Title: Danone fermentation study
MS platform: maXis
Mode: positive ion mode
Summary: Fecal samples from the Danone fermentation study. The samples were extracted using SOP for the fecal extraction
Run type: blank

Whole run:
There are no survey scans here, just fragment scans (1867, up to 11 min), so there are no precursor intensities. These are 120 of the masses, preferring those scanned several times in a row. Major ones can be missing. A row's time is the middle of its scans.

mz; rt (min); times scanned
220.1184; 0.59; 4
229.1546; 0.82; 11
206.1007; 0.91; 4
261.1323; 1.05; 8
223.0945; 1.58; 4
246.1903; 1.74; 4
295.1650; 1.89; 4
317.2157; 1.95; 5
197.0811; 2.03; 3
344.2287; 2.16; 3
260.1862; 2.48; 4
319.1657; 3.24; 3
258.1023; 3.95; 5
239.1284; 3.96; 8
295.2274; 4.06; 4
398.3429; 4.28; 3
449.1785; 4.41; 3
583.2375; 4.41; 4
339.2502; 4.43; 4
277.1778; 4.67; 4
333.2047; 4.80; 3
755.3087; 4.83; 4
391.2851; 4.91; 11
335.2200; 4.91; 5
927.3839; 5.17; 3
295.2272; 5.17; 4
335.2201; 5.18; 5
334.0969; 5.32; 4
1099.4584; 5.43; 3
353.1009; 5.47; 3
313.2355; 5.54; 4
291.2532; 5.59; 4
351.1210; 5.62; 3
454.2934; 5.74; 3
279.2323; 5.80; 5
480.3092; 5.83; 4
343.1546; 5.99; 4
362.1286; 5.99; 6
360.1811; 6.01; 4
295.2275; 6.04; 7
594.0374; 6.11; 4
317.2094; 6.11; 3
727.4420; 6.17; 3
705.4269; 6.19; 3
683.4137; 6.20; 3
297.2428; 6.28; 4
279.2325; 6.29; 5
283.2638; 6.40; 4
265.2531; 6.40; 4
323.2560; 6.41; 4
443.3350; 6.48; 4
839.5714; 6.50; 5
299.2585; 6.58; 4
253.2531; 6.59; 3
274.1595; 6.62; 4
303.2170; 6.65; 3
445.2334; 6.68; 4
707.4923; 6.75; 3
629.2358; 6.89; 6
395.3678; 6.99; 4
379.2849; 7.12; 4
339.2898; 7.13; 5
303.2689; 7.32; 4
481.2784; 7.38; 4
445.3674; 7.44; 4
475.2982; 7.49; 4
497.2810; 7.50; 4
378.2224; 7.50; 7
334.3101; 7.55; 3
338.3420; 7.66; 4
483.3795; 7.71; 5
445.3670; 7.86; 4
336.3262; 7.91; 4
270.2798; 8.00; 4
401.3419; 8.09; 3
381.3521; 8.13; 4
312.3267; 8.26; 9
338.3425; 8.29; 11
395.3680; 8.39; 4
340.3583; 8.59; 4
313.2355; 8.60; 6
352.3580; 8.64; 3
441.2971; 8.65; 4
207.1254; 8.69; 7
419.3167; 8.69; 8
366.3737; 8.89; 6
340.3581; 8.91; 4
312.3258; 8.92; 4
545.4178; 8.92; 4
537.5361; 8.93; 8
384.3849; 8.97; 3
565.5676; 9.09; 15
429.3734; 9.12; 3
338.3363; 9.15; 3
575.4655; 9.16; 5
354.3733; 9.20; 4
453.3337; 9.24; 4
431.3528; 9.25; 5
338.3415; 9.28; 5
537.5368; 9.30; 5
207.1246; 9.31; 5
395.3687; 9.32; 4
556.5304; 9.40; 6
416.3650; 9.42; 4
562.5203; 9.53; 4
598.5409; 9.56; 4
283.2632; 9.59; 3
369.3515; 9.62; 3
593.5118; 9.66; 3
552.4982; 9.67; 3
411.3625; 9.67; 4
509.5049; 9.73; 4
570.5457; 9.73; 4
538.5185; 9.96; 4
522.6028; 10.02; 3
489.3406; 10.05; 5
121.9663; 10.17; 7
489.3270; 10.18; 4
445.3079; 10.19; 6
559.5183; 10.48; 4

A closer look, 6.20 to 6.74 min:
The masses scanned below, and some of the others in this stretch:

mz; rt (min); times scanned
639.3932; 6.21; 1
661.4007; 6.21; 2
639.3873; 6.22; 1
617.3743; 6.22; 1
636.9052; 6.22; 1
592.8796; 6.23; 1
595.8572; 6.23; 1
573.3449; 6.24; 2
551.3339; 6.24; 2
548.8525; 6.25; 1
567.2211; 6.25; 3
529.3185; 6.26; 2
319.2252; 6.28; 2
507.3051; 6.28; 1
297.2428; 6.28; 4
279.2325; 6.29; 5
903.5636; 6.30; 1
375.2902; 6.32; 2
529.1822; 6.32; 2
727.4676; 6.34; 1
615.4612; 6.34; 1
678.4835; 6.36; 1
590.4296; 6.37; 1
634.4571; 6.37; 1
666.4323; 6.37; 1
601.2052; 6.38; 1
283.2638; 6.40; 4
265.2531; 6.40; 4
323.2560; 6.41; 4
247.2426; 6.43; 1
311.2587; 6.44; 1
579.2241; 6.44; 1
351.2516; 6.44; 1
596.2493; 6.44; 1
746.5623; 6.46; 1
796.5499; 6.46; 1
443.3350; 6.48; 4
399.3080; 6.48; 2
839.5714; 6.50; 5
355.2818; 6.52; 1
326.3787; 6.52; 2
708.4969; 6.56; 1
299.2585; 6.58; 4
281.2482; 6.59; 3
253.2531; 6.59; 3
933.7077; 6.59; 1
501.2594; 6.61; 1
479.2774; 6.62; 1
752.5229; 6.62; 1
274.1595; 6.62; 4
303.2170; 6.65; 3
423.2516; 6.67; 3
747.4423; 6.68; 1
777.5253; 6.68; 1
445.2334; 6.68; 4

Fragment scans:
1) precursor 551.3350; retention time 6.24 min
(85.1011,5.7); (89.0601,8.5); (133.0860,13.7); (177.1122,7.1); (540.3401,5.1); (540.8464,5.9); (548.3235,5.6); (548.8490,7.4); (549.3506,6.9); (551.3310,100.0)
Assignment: Small ions: 89.0601 C4H9O2+, 85.1011 C6H13+.

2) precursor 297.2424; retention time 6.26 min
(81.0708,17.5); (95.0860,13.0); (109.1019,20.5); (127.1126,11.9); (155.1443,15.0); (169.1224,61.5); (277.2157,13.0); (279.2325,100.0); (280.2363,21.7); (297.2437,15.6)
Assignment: Ion formula C18H33O3+; adduct and structure open. (p = 1.00).
Fragment ions:
297.2437 C18H33O3+ (precursor)
279.2325 C18H31O2+ (loss of H2O)
169.1224 C10H17O2+
155.1443 C10H19O+
127.1126 C8H15O+
109.1019 C8H13+
95.0860 C7H11+
81.0708 C6H9+

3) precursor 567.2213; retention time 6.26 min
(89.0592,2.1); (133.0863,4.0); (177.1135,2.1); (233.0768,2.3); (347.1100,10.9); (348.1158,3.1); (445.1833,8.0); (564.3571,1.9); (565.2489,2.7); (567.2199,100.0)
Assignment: Ion formula probably C29H36NaO10+. This scan alone may not settle the call. (p = 0.81).
Fragment ions:
567.2199 C29H36NaO10+ (precursor)
445.1833 C22H30NaO8+
347.1100 C16H20NaO7+
177.1135 C8H17O4+
133.0863 C6H13O3+
89.0592 C4H9O2+

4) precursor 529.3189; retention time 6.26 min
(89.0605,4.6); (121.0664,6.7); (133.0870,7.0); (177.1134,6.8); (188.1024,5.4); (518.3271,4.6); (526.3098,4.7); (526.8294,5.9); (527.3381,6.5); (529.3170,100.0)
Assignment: Small ions: 133.0870 C6H13O3+, 89.0605 C4H9O2+.

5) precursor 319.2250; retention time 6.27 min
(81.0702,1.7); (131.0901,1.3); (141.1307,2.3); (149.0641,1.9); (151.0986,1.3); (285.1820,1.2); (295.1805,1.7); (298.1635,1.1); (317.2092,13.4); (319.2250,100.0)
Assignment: Ion formula C18H32NaO3+; adduct and structure open. This ion alone may not settle the call.

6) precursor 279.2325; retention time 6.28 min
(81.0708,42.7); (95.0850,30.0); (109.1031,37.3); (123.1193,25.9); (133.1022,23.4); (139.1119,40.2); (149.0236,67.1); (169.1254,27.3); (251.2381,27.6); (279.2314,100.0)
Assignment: Ion formula C18H31O2+; adduct and structure open.

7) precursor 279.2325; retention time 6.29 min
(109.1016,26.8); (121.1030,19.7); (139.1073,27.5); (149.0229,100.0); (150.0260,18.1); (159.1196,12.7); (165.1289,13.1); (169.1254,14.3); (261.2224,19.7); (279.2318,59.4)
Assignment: Ion formula probably C18H31O2+. Much of the strong signal is not assigned to this ion.

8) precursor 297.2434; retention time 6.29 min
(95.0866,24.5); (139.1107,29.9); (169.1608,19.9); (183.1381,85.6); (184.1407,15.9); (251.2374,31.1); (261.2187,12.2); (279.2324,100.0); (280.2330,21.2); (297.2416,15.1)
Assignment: C18H33O3+; most likely C18H32O3 as [M+H]+. No structure assigned. (p = 0.82).
Fragment ions:
297.2416 C18H33O3+ (precursor)
279.2324 C18H31O2+ (loss of H2O)
251.2374 C17H31O+ (loss of CH2O2)
183.1381 C11H19O2+
95.0866 C7H11+

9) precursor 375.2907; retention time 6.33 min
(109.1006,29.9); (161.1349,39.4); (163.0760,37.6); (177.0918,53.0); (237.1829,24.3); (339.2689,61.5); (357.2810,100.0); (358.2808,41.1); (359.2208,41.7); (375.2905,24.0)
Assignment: Ion formula C24H39O3+; adduct and structure open.

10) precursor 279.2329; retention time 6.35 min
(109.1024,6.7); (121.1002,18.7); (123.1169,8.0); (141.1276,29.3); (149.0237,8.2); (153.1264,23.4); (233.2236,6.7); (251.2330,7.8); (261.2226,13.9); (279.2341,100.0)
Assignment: Comes out with scan 8, and the two masses fit one molecule, C18H32O3, as [M+H]+ there and [M+H-H2O]+ here. That would make the ion C18H31O2+.

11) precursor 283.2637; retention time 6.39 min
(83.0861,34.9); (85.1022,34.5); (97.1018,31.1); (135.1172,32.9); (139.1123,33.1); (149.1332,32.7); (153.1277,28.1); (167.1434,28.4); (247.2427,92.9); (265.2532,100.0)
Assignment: Ion formula C18H35O2+; adduct and structure open. (p = 1.00).
Fragment ions:
265.2532 C18H33O+ (loss of H2O)
247.2427 C18H31+ (loss of 2 H2O)
167.1434 C11H19O+
153.1277 C10H17O+
149.1332 C11H17+
139.1123 C9H15O+
135.1172 C10H15+
97.1018 C7H13+
85.1022 C6H13+
83.0861 C6H11+

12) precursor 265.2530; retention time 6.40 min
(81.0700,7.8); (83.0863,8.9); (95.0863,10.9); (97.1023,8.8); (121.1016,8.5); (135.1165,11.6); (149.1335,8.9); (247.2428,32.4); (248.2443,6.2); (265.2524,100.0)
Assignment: Ion formula C18H33O+; adduct and structure open. (p = 1.00). Likely class: Fatty Acyls.
Fragment ions:
265.2524 C18H33O+ (precursor)
247.2428 C18H31+ (loss of H2O)
149.1335 C11H17+
135.1165 C10H15+
121.1016 C9H13+
97.1023 C7H13+
95.0863 C7H11+
83.0863 C6H11+
81.0700 C6H9+

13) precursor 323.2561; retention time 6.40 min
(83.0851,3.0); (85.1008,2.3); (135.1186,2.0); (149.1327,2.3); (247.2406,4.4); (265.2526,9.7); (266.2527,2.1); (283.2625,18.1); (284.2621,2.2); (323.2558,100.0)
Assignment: Ion formula probably C18H36NaO3+.

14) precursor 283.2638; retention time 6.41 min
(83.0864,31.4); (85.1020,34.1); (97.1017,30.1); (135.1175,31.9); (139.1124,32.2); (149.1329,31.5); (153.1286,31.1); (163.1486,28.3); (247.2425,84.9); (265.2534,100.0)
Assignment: Ion formula C18H35O2+; adduct and structure open. (p = 1.00).
Fragment ions:
265.2534 C18H33O+ (loss of H2O)
247.2425 C18H31+ (loss of 2 H2O)
153.1286 C10H17O+
149.1329 C11H17+
139.1124 C9H15O+
135.1175 C10H15+
97.1017 C7H13+
85.1020 C6H13+
83.0864 C6H11+

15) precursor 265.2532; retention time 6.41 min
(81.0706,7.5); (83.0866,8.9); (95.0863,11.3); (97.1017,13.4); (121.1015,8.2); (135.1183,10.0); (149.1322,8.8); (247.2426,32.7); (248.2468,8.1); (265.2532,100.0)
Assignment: Ion formula C18H33O+; adduct and structure open. (p = 1.00). Likely class: Fatty Acyls.
Fragment ions:
265.2532 C18H33O+ (precursor)
247.2426 C18H31+ (loss of H2O)
149.1322 C11H17+
135.1183 C10H15+
121.1015 C9H13+
97.1017 C7H13+
95.0863 C7H11+
83.0866 C6H11+
81.0706 C6H9+

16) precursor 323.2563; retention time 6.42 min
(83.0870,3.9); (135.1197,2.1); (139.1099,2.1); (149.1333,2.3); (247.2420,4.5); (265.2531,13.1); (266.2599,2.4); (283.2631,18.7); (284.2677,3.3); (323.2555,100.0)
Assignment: Ion formula probably C18H36NaO3+. (p = 0.85).
Fragment ions:
323.2555 C18H36NaO3+ (precursor)
283.2631 C18H35O2+ (loss of HNaO)
265.2531 C18H33O+
149.1333 C11H17+
139.1099 C7H16NaO+

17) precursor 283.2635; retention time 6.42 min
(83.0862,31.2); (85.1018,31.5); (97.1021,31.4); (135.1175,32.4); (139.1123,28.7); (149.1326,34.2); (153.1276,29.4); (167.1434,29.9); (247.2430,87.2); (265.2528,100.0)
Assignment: Ion formula C18H35O2+; adduct and structure open. (p = 1.00).
Fragment ions:
265.2528 C18H33O+ (loss of H2O)
247.2430 C18H31+ (loss of 2 H2O)
167.1434 C11H19O+
153.1276 C10H17O+
149.1326 C11H17+
139.1123 C9H15O+
135.1175 C10H15+
97.1021 C7H13+
85.1018 C6H13+
83.0862 C6H11+

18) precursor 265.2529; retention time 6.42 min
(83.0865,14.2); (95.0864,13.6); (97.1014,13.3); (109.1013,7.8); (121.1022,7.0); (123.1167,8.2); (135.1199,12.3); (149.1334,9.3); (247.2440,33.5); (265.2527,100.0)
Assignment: Ion formula C18H33O+; adduct and structure open. (p = 1.00). Likely class: Fatty Acyls.
Fragment ions:
265.2527 C18H33O+ (precursor)
247.2440 C18H31+ (loss of H2O)
149.1334 C11H17+
123.1167 C9H15+
121.1022 C9H13+
109.1013 C8H13+
97.1014 C7H13+
95.0864 C7H11+
83.0865 C6H11+

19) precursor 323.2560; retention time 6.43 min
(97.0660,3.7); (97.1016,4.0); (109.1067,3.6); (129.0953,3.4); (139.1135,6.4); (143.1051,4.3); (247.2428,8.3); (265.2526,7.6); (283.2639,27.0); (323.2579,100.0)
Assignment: Ion formula probably C18H36NaO3+. (p = 0.85).
Fragment ions:
323.2579 C18H36NaO3+ (precursor)
283.2639 C18H35O2+ (loss of HNaO)
247.2428 C18H31+
97.1016 C7H13+
97.0660 C6H9O+

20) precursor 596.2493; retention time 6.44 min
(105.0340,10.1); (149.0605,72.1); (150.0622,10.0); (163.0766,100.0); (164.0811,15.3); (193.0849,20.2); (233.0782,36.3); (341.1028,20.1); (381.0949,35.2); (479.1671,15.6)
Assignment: Ion formula probably C32H38NO10+. This ion alone may not settle the call. (p = 0.70).
Fragment ions:
341.1028 C19H17O6+
163.0766 C10H11O2+
149.0605 C9H9O2+
105.0340 C7H5O+

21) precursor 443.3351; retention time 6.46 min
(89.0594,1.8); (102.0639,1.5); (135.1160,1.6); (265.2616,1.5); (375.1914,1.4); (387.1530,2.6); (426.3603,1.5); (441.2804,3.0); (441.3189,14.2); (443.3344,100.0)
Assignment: Small ions: 89.0594 C4H9O2+.

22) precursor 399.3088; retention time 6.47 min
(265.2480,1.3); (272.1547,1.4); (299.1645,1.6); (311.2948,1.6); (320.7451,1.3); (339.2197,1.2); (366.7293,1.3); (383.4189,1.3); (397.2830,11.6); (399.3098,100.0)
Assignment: Unassigned.

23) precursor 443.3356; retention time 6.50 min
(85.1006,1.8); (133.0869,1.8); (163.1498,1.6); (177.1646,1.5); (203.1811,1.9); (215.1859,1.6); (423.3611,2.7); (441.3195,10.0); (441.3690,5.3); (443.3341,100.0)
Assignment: Small ions: 163.1498 C12H19+, 133.0869 C6H13O3+.

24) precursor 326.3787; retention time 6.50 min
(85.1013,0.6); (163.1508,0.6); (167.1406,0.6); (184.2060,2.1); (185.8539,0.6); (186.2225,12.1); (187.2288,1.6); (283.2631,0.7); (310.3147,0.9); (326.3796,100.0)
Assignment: Didecyl-dimethylammonium, CCCCCCCCCC[N+](C)(C)CCCCCCCCCC or a close isomer (C22H48N, [M]+). (p = 0.94). Likely class: Organonitrogen compounds.
Candidates for C22H48N [M]+, with the chance of each:
Didecyl-dimethylammonium, CCCCCCCCCC[N+](C)(C)CCCCCCCCCC (47%)
decyl-dimethyl-(8-methylnonyl)azanium, CCCCCCCCCC[N+](C)(C)CCCCCCCC(C)C (4%)
other (49%)
Fragment ions:
326.3796 C22H48N+ (precursor)
186.2225 C12H28N+
184.2060 C12H26N+
85.1013 C6H13+

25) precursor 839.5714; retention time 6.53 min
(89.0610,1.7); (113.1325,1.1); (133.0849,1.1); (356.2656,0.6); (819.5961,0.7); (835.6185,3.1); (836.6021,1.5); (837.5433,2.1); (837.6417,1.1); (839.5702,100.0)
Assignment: Small ions: 113.1325 C8H17+, 89.0610 C4H9O2+.

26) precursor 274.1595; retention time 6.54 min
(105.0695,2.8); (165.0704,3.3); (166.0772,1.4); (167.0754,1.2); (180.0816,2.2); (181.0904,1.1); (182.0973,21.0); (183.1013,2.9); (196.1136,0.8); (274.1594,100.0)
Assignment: C20H20N+; most likely C20H19N as [M+H]+. No structure assigned. (p = 0.99). Likely class: Benzene and substituted derivatives.
Fragment ions:
274.1594 C20H20N+ (precursor)
196.1136 C14H14N+ (loss of C6H6)
182.0973 C13H12N+ (loss of C7H8)
180.0816 C13H10N+ (loss of C7H10)
165.0704 C13H9+
105.0695 C8H9+

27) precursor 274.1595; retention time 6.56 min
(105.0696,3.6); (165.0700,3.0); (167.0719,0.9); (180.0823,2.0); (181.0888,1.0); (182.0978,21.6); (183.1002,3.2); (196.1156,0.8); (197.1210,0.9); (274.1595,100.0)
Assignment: C20H20N+; most likely C20H19N as [M+H]+. No structure assigned. (p = 0.99). Likely class: Benzene and substituted derivatives.
Fragment ions:
274.1595 C20H20N+ (precursor)
182.0978 C13H12N+ (loss of C7H8)
180.0823 C13H10N+ (loss of C7H10)
165.0700 C13H9+
105.0696 C8H9+

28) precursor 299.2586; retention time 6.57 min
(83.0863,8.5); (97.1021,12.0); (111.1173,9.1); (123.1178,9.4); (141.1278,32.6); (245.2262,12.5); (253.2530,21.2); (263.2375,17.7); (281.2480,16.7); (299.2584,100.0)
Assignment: Ion formula C18H35O3+; adduct and structure open. (p = 1.00). Likely class: Fatty Acyls.
Fragment ions:
299.2584 C18H35O3+ (precursor)
281.2480 C18H33O2+ (loss of H2O)
263.2375 C18H31O+ (loss of 2 H2O)
253.2530 C17H33O+ (loss of CH2O2)
245.2262 C18H29+ (loss of 3 H2O)
141.1278 C9H17O+
123.1178 C9H15+
111.1173 C8H15+
97.1021 C7H13+
83.0863 C6H11+

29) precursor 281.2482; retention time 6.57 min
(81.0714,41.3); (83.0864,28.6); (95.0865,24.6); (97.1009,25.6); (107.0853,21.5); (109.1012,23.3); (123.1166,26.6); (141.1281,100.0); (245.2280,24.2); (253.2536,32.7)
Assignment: Ion formula C18H33O2+; adduct and structure open. (p = 1.00).
Fragment ions:
253.2536 C17H33O+ (loss of CO)
245.2280 C18H29+ (loss of 2 H2O)
141.1281 C9H17O+
123.1166 C9H15+
109.1012 C8H13+
107.0853 C8H11+
97.1009 C7H13+
95.0865 C7H11+
83.0864 C6H11+

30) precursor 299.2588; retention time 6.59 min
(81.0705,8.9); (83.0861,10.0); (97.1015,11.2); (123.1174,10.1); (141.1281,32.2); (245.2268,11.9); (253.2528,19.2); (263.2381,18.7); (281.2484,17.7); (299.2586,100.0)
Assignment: Ion formula C18H35O3+; adduct and structure open. (p = 1.00). Likely class: Fatty Acyls.
Fragment ions:
299.2586 C18H35O3+ (precursor)
281.2484 C18H33O2+ (loss of H2O)
263.2381 C18H31O+ (loss of 2 H2O)
253.2528 C17H33O+ (loss of CH2O2)
245.2268 C18H29+ (loss of 3 H2O)
141.1281 C9H17O+
123.1174 C9H15+
97.1015 C7H13+
83.0861 C6H11+
81.0705 C6H9+

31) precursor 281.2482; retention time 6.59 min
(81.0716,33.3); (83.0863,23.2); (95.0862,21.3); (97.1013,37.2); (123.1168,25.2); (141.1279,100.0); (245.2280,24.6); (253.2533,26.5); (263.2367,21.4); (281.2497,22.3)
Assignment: Ion formula C18H33O2+; adduct and structure open. (p = 1.00).
Fragment ions:
281.2497 C18H33O2+ (precursor)
263.2367 C18H31O+ (loss of H2O)
253.2533 C17H33O+ (loss of CO)
245.2280 C18H29+ (loss of 2 H2O)
141.1279 C9H17O+
123.1168 C9H15+
97.1013 C7H13+
95.0862 C7H11+
83.0863 C6H11+

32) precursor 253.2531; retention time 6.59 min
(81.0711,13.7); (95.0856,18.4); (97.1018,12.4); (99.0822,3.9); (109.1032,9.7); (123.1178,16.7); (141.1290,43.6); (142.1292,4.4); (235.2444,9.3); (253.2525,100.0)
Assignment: Ion formula probably C17H33O+. The call may need more than this one scan. (p = 0.83).
Fragment ions:
253.2525 C17H33O+ (precursor)
235.2444 C17H31+ (loss of H2O)
141.1290 C9H17O+
123.1178 C9H15+
97.1018 C7H13+
95.0856 C7H11+
81.0711 C6H9+

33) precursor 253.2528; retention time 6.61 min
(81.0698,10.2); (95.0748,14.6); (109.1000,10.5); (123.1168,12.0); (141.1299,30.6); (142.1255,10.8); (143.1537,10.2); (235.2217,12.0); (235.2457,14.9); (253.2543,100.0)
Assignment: Ion formula probably C17H33O+.

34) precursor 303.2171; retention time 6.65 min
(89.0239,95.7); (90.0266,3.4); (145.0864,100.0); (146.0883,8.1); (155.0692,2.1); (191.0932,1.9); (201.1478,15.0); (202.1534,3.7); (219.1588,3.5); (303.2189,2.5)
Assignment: Likely dibutyl 2-butoxybutanedioate, CCCCOC(=O)CC(OCCCC)C(=O)OCCCC (C16H30O5, [M+H]+). (p = 0.72).
Candidates for C16H30O5 [M+H]+, with the chance of each:
dibutyl 2-butoxybutanedioate, CCCCOC(=O)CC(OCCCC)C(=O)OCCCC (72%)
bis(2-methylpropyl) 2-(2-methylpropoxy)butanedioate, CC(C)COC(=O)CC(OCC(C)C)C(=O)OCC(C)C (3%)
other (25%)
Fragment ions:
303.2189 C16H31O5+ (precursor)
145.0864 C7H13O3+
89.0239 C3H5O3+

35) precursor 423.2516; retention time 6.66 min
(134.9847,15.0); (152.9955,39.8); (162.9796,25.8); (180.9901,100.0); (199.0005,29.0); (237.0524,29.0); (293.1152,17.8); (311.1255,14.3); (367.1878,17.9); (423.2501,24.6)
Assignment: Likely dibutyl 2-dibutoxyphosphorylbutanedioate, CCCCOC(=O)CC(C(=O)OCCCC)P(=O)(OCCCC)OCCCC (C20H39O7P, [M+H]+). (p = 0.76).
Candidates for C20H39O7P [M+H]+, with the chance of each:
dibutyl 2-dibutoxyphosphorylbutanedioate, CCCCOC(=O)CC(C(=O)OCCCC)P(=O)(OCCCC)OCCCC (76%)
other (24%)
Fragment ions:
423.2501 C20H40O7P+ (precursor)
367.1878 C16H32O7P+ (loss of C4H8)
311.1255 C12H24O7P+
293.1152 C12H22O6P+
237.0524 C8H14O6P+
199.0005 C4H8O7P+
180.9901 C4H6O6P+
162.9796 C4H4O5P+
152.9955 C3H6O5P+
134.9847 C3H4O4P+

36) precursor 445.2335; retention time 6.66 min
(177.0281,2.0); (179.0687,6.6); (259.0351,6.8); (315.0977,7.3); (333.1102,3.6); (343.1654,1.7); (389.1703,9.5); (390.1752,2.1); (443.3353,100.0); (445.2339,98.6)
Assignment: Elutes with scan 35, and the two masses fit one molecule, C20H39O7P, as [M+H]+ there and [M+Na]+ here. The ion is then C20H39NaO7P+.

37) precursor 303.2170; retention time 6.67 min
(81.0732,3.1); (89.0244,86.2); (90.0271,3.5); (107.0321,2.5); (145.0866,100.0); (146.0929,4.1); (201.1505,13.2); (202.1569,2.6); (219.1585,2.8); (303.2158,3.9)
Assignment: Likely dibutyl 2-butoxybutanedioate, CCCCOC(=O)CC(OCCCC)C(=O)OCCCC (C16H30O5, [M+H]+). (p = 0.72).
Candidates for C16H30O5 [M+H]+, with the chance of each:
dibutyl 2-butoxybutanedioate, CCCCOC(=O)CC(OCCCC)C(=O)OCCCC (72%)
bis(2-methylpropyl) 2-(2-methylpropoxy)butanedioate, CC(C)COC(=O)CC(OCC(C)C)C(=O)OCC(C)C (3%)
other (25%)
Fragment ions:
303.2158 C16H31O5+ (precursor)
201.1505 C11H21O3+
145.0866 C7H13O3+
89.0244 C3H5O3+

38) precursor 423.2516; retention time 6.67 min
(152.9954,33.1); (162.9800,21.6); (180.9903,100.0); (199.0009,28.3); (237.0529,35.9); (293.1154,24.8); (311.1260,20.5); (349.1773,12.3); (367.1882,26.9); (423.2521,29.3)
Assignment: Likely dibutyl 2-dibutoxyphosphorylbutanedioate, CCCCOC(=O)CC(C(=O)OCCCC)P(=O)(OCCCC)OCCCC (C20H39O7P, [M+H]+). (p = 0.76).
Candidates for C20H39O7P [M+H]+, with the chance of each:
dibutyl 2-dibutoxyphosphorylbutanedioate, CCCCOC(=O)CC(C(=O)OCCCC)P(=O)(OCCCC)OCCCC (76%)
other (24%)
Fragment ions:
423.2521 C20H40O7P+ (precursor)
367.1882 C16H32O7P+ (loss of C4H8)
349.1773 C16H30O6P+ (loss of C4H10O)
311.1260 C12H24O7P+
293.1154 C12H22O6P+
237.0529 C8H14O6P+
199.0009 C4H8O7P+
180.9903 C4H6O6P+
162.9800 C4H4O5P+
152.9954 C3H6O5P+

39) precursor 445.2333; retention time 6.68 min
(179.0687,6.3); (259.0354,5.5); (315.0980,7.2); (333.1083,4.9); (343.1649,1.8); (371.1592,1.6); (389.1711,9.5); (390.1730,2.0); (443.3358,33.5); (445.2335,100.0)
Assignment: Elutes with scan 35, and together they fit one molecule, C20H39O7P, as [M+H]+ there and [M+Na]+ here. So this ion is probably C20H39NaO7P+.

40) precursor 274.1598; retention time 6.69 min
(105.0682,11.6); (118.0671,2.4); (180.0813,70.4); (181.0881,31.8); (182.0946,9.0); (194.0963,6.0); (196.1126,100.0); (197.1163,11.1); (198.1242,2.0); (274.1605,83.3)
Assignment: C20H20N+; most likely C20H19N as [M+H]+. No structure assigned. (p = 0.87). Likely class: Benzene and substituted derivatives. This scan alone may not settle the call.
Fragment ions:
274.1605 C20H20N+ (precursor)
196.1126 C14H14N+ (loss of C6H6)
194.0963 C14H12N+ (loss of C6H8)
180.0813 C13H10N+ (loss of C7H10)

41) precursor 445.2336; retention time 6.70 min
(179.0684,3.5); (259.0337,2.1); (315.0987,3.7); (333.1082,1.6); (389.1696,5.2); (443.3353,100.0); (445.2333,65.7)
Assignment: Elutes with scan 35, and together they fit one molecule, C20H39O7P, as [M+H]+ there and [M+Na]+ here. The ion is then C20H39NaO7P+.

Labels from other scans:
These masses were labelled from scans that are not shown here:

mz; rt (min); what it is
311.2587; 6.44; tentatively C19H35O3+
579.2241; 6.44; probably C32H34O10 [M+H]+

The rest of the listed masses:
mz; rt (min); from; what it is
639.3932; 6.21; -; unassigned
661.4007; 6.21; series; probably an ethoxylated polymer, in a series with steps of C2H4O
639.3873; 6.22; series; probably an ethoxylated polymer, in a series with steps of C2H4O
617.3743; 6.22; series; probably an ethoxylated polymer, in a series with steps of C2H4O
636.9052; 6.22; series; probably an ethoxylated polymer, in a series with steps of C2H4O
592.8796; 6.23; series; probably an ethoxylated polymer, in a series with steps of C2H4O
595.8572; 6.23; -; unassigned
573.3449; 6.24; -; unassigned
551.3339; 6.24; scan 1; unassigned
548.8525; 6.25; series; probably an ethoxylated polymer, in a series with steps of C2H4O
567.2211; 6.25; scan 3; tentatively C29H36NaO10+
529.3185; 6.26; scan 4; unassigned
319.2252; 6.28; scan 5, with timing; probably [M+Na]+ of the molecule that gives 297.2428 (C18H32O3)
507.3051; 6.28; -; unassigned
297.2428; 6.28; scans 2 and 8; probably C18H32O3 [M+H]+
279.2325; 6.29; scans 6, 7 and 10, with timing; probably [M+H-H2O]+ of the molecule that gives 297.2428 (C18H32O3)
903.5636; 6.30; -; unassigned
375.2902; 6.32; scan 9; probably C24H39O3+
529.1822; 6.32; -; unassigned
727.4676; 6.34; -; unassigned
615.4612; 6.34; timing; probably [2M+Na]+ of the molecule that gives 297.2428 (C18H32O3)
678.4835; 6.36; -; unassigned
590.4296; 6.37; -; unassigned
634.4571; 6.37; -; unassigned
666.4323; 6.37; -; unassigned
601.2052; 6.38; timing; probably [M+Na]+ of the molecule that gives 579.2241 (C32H34O10)
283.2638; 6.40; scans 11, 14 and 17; C18H35O2+
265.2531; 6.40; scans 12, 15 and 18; C18H33O+
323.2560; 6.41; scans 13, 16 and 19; tentatively C18H36NaO3+
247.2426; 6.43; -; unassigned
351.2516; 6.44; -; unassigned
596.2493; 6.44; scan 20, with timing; probably [M+NH4]+ of the molecule that gives 579.2241 (C32H34O10)
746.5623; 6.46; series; probably an ethoxylated polymer, in a series with steps of C2H4O
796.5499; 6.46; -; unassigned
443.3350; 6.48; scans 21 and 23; unassigned
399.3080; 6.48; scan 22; unassigned
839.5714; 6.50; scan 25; unassigned
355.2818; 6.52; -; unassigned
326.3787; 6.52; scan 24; Didecyl-dimethylammonium or an isomer, C22H48N [M]+, usually a lab contaminant
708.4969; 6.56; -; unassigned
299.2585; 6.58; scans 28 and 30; C18H35O3+
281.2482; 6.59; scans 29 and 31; C18H33O2+
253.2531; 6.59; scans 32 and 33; tentatively C17H33O+
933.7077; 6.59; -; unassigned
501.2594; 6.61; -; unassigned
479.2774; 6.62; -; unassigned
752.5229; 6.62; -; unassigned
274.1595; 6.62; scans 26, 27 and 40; probably C20H19N [M+H]+
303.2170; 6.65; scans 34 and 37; likely dibutyl 2-butoxybutanedioate, C16H30O5 [M+H]+, usually a lab contaminant
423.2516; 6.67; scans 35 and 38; likely dibutyl 2-dibutoxyphosphorylbutanedioate, C20H39O7P [M+H]+, usually a lab contaminant
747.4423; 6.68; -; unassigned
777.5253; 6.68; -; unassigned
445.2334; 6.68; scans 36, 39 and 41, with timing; probably [M+Na]+ of the molecule that gives 423.2516 (likely dibutyl 2-dibutoxyphosphorylbutanedioate), usually a lab contaminant

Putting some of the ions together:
- At 6.28 min, 4 masses probably come from one molecule, C18H32O3: 297.2428 [M+H]+, 319.2252 [M+Na]+, 279.2325 [M+H-H2O]+ and 615.4612 [2M+Na]+.
- At 6.44 min, 3 masses probably come from one molecule, C32H34O10: 579.2241 [M+H]+, 601.2052 [M+Na]+ and 596.2493 [M+NH4]+.
- At 6.67 min, 2 masses probably come from one molecule, likely dibutyl 2-dibutoxyphosphorylbutanedioate (C20H39O7P), usually a lab contaminant: 423.2516 [M+H]+ and 445.2334 [M+Na]+.